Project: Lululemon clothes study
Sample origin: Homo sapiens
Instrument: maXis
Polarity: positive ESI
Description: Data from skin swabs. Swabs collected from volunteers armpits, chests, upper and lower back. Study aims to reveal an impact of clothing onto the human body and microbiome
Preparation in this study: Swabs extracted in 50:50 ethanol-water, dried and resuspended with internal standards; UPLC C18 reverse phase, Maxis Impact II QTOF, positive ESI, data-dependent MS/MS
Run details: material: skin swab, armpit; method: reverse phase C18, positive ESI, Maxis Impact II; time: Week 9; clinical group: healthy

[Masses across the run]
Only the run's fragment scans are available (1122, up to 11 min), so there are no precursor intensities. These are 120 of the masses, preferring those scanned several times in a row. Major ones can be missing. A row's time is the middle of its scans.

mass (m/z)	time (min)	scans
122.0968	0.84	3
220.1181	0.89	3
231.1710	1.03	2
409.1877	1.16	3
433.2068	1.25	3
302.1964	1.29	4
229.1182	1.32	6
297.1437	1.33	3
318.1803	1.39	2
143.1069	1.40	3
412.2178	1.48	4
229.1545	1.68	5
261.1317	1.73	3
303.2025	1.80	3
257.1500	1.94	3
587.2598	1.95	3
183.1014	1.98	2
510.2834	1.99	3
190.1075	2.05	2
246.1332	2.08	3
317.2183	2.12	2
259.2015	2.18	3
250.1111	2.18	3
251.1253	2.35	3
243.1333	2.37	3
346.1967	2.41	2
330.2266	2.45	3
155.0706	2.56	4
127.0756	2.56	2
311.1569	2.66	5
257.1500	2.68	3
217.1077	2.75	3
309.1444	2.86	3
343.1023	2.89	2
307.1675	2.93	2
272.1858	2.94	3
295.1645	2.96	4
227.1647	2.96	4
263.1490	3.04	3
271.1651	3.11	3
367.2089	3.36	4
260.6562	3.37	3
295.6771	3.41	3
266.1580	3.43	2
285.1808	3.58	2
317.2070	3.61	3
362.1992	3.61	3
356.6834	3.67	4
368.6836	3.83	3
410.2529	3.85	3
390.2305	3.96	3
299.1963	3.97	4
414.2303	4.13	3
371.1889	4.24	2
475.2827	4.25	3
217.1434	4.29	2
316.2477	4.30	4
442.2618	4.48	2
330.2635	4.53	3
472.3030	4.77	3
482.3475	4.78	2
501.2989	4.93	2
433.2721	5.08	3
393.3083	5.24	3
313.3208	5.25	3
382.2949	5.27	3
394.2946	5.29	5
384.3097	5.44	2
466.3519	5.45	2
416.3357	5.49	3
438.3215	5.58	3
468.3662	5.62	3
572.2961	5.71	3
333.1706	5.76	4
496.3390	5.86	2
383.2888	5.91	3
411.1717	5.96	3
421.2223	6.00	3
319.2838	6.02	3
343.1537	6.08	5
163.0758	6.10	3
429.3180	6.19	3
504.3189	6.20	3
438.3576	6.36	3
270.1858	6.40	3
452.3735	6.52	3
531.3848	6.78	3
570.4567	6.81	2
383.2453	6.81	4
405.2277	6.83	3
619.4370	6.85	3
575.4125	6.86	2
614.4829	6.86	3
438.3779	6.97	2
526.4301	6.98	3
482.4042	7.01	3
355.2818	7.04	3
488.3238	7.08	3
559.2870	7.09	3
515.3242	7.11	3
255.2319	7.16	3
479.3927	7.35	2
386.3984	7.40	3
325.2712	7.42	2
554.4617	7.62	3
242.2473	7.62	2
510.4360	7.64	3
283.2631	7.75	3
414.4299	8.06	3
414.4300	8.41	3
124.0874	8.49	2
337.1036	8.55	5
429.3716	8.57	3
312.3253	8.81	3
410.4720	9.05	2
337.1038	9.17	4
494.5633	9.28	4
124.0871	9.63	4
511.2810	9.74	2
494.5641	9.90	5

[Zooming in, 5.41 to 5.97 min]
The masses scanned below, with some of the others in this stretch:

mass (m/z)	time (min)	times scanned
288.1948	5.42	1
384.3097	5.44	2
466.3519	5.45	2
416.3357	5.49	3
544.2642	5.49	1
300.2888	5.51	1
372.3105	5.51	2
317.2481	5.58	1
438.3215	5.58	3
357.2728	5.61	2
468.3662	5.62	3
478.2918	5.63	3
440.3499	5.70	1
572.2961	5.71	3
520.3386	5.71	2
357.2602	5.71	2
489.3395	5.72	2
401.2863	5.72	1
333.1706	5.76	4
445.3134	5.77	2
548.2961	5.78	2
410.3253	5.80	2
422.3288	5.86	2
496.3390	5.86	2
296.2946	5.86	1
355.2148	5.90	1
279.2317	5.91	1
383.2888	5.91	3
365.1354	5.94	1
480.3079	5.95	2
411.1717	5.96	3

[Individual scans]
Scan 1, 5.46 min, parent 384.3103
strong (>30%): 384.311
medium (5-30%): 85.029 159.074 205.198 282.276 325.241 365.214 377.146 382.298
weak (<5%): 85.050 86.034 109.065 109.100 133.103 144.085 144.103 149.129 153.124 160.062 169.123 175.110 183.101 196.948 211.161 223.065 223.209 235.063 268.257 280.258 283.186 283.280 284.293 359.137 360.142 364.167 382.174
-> acylcarnitine; CAR 15:1; C22H41NO4; [M+H]+.
Peak formulas, by exact mass:
384.311 = C22H42NO4+ (precursor)
325.241 = C19H33O4+ (C3H9N lost)
284.293 = C18H38NO+
183.101 = C10H15O3+
169.123 = C10H17O2+
160.062 = C6H10NO4+
144.103 = C7H14NO2+
133.103 = C10H13+
109.100 = C8H13+
109.065 = C7H9O+
85.029 = C4H5O2+

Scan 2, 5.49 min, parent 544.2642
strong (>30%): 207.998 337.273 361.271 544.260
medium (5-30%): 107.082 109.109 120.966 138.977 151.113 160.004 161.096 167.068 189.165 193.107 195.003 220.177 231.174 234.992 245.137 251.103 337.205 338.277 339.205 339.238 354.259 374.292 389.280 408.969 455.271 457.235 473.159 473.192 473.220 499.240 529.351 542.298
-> Losses from the precursor: CH3NO to 499.240.

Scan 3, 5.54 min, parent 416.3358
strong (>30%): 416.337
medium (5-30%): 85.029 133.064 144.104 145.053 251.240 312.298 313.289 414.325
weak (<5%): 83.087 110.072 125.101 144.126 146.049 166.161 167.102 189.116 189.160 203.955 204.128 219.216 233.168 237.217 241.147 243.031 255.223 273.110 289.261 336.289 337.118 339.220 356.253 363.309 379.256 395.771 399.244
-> Fragments are those of a acylcarnitine. Mass fits CAR 16:0;O, C23H45NO5, as [M+H]+.
Peak formulas, by exact mass:
416.337 = C23H46NO5+ (precursor)
363.309 = C20H43O5+ (C3H3N lost)
336.289 = C21H38NO2+
251.240 = C17H31O+
166.161 = C11H20N+
133.064 = C9H9O+
85.029 = C4H5O2+
83.087 = C6H11+

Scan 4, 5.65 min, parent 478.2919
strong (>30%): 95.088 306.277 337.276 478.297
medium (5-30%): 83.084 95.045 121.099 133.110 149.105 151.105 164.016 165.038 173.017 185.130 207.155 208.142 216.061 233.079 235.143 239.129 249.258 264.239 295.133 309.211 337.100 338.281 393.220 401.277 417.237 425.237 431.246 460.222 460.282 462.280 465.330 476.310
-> lysophosphatidylethanolamine; LPE 18:2; C23H44NO7P; [M+H]+.
Peak formulas, by exact mass:
478.297 = C23H45NO7P+ (precursor)
460.282 = C23H43NO6P+ (H2O lost)
417.237 = C21H38O6P+ (C2H7NO lost)
393.220 = C22H34O4P+
337.276 = C21H37O3+
306.277 = C20H36NO+
295.133 = C12H24O6P+
249.258 = C18H33+
239.129 = C13H19O4+
216.061 = C5H15NO6P+
185.130 = C14H17+
121.099 = C9H13+

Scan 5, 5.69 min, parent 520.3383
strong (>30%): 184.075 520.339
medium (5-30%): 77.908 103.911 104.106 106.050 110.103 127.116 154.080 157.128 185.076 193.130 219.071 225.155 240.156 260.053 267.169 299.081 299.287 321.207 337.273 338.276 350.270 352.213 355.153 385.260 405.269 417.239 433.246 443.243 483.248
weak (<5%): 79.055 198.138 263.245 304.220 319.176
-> Lipid: LPC 18:2 (C26H50NO7P, [M+H]+).
Peak formulas, by exact mass:
520.339 = C26H51NO7P+ (precursor)
417.239 = C21H38O6P+
350.270 = C21H36NO3+
337.273 = C21H37O3+
267.169 = C12H28O4P+
106.050 = C3H8NO3+
104.106 = C5H14NO+
79.055 = C6H7+

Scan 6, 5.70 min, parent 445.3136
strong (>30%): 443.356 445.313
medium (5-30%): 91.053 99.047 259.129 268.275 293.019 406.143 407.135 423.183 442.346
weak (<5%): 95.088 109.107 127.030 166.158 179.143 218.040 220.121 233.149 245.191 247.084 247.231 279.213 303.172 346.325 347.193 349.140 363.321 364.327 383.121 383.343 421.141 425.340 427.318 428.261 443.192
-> Ion formula C22H46NaO7+; adduct and structure open. Another ion of the same compound would help confirm this.

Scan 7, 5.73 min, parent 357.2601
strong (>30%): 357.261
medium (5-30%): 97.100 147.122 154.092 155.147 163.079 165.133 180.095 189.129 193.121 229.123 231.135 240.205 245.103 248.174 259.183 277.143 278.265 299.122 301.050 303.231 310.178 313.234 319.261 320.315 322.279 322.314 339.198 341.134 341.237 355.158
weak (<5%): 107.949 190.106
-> Tentative composition C18H38NaO5+. Another ion of the same compound would help confirm this. Some main peaks are unassigned, so the spectrum may be mixed.

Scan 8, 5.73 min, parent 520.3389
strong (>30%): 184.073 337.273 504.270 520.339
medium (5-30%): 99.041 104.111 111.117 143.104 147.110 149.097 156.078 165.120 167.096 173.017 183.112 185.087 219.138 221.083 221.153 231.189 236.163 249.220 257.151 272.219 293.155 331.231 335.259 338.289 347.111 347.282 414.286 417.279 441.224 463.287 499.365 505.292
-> Tentative composition C26H51NO7P+.

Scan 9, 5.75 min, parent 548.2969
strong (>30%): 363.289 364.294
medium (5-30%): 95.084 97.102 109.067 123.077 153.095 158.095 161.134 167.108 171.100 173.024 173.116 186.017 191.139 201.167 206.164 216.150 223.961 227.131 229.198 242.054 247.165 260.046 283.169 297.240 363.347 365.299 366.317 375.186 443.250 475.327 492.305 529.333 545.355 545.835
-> Tentative composition C26H47NO9P+. Confidence 0.60. Class: Glycerophospholipids.
Peak formulas, by exact mass:
492.305 = C24H47NO7P+ (C2O2 lost)
363.289 = C23H39O3+
297.240 = C18H33O3+
260.046 = C13H11NO3P+
229.198 = C17H25+
223.961 = C4H3NO8P+
173.116 = C9H17O3+
171.100 = C9H15O3+
167.108 = C10H15O2+
161.134 = C12H17+
158.095 = C11H12N+
97.102 = C7H13+
95.084 = C7H11+

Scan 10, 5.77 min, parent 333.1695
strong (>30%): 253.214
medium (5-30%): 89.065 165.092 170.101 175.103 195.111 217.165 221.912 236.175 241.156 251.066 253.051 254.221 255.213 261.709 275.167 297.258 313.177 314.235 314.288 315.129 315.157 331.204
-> [M+Na]+ of C14H30O5S; a weak lead is C12-ae1s (tentative), CCCCCCCCCCCCOCCOS(=O)(=O)O or something close to it. Confidence 0.59. Class: Organic sulfuric acids and derivatives. A better scan would help confirm this.
Peak formulas, by exact mass:
315.157 = C14H28NaO4S+ (H2O lost)
275.167 = C14H27O3S+
253.214 = C14H30NaO2+ (SO3 lost)
217.165 = C12H25OS+
165.092 = C10H13O2+

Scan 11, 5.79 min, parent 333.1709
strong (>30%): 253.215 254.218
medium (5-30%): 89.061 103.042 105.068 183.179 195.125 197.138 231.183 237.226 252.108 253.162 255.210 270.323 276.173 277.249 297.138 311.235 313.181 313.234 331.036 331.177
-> Tentative composition C14H30NaO5S+. A better scan would help confirm this.

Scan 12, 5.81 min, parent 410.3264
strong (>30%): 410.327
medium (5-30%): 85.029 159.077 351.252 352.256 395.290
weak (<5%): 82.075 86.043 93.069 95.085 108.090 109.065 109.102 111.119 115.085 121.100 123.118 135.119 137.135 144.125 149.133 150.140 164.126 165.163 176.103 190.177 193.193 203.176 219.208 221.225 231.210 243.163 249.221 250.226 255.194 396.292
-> Tentative composition C24H44NO4+. Confidence 0.63.
Peak formulas, by exact mass:
410.327 = C24H44NO4+ (precursor)
351.252 = C21H35O4+ (C3H9N lost)
255.194 = C15H27O3+
249.221 = C17H29O+
231.210 = C17H27+
221.225 = C16H29+
193.193 = C14H25+
165.163 = C12H21+
149.133 = C11H17+
135.119 = C10H15+
123.118 = C9H15+
121.100 = C9H13+
109.102 = C8H13+
109.065 = C7H9O+
95.085 = C7H11+
93.069 = C7H9+
85.029 = C4H5O2+

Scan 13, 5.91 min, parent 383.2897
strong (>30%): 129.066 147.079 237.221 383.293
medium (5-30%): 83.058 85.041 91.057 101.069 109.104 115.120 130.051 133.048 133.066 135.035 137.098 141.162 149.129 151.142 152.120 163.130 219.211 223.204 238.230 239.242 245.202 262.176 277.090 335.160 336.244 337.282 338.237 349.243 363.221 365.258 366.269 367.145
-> Tentative composition C21H39N2O4+.

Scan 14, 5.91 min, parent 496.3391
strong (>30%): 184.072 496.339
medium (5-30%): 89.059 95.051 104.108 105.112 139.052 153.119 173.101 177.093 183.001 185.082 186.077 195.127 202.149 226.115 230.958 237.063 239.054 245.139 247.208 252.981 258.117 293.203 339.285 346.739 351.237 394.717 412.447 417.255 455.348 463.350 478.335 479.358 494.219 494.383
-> Fragments are those of a lysophosphatidylcholine. Mass fits LPC 16:0, C24H50NO7P, as [M+H]+.
Peak formulas, by exact mass:
496.339 = C24H51NO7P+ (precursor)
247.208 = C17H27O+
185.082 = C9H13O4+
184.072 = C5H15NO4P+
177.093 = C11H13O2+
139.052 = C4H12O3P+
104.108 = C5H14NO+
95.051 = C6H7O+

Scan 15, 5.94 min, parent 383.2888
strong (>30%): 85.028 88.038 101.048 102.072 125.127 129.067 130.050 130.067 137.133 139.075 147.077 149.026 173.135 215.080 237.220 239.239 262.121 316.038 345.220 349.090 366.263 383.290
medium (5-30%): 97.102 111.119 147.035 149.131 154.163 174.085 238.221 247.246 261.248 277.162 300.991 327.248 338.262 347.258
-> Tentatively the lipid FA 16:1 amide of glutamine (C21H38N2O4, [M+H]+). A better scan would help confirm this. Confidence 0.53.
Peak formulas, by exact mass:
383.290 = C21H39N2O4+ (precursor)
366.263 = C21H36NO4+ (NH3 lost)
239.239 = C16H31O+
237.220 = C16H29O+
173.135 = C13H17+
149.131 = C11H17+
147.077 = C5H11N2O3+
139.075 = C8H11O2+
137.133 = C10H17+
130.067 = C9H8N+
130.050 = C5H8NO3+
129.067 = C5H9N2O2+
111.119 = C8H15+
97.102 = C7H13+
88.038 = C3H6NO2+
85.028 = C4H5O2+

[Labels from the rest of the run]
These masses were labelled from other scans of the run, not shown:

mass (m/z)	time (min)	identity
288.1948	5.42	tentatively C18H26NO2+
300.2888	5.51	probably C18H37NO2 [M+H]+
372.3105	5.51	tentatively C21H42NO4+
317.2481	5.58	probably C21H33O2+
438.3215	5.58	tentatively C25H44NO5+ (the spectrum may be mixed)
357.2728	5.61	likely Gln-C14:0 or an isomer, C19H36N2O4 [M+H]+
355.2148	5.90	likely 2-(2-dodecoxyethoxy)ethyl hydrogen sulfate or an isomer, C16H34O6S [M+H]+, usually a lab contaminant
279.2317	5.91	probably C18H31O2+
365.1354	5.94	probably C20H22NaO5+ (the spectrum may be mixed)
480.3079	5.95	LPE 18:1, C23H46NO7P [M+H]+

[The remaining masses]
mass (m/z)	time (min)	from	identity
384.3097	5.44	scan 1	CAR 15:1, C22H41NO4 [M+H]+
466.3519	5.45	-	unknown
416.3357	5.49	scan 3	CAR 16:0;O, C23H45NO5 [M+H]+
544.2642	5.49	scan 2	unknown
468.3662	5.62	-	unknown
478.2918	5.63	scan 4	LPE 18:2, C23H44NO7P [M+H]+
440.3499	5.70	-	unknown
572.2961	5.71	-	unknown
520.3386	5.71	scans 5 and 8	LPC 18:2, C26H50NO7P [M+H]+
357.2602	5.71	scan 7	tentatively C18H38NaO5+ (the spectrum may be mixed)
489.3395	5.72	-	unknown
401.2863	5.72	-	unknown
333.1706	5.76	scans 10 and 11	tentatively C12-ae1s (tentative) or an isomer, C14H30O5S [M+Na]+, usually a lab contaminant
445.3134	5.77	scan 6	probably C22H46NaO7+
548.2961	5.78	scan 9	tentatively C26H47NO9P+
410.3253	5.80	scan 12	tentatively C24H44NO4+
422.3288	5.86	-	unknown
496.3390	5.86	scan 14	LPC 16:0, C24H50NO7P [M+H]+
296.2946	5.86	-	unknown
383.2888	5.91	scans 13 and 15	tentatively FA 16:1 amide of glutamine, C21H38N2O4 [M+H]+
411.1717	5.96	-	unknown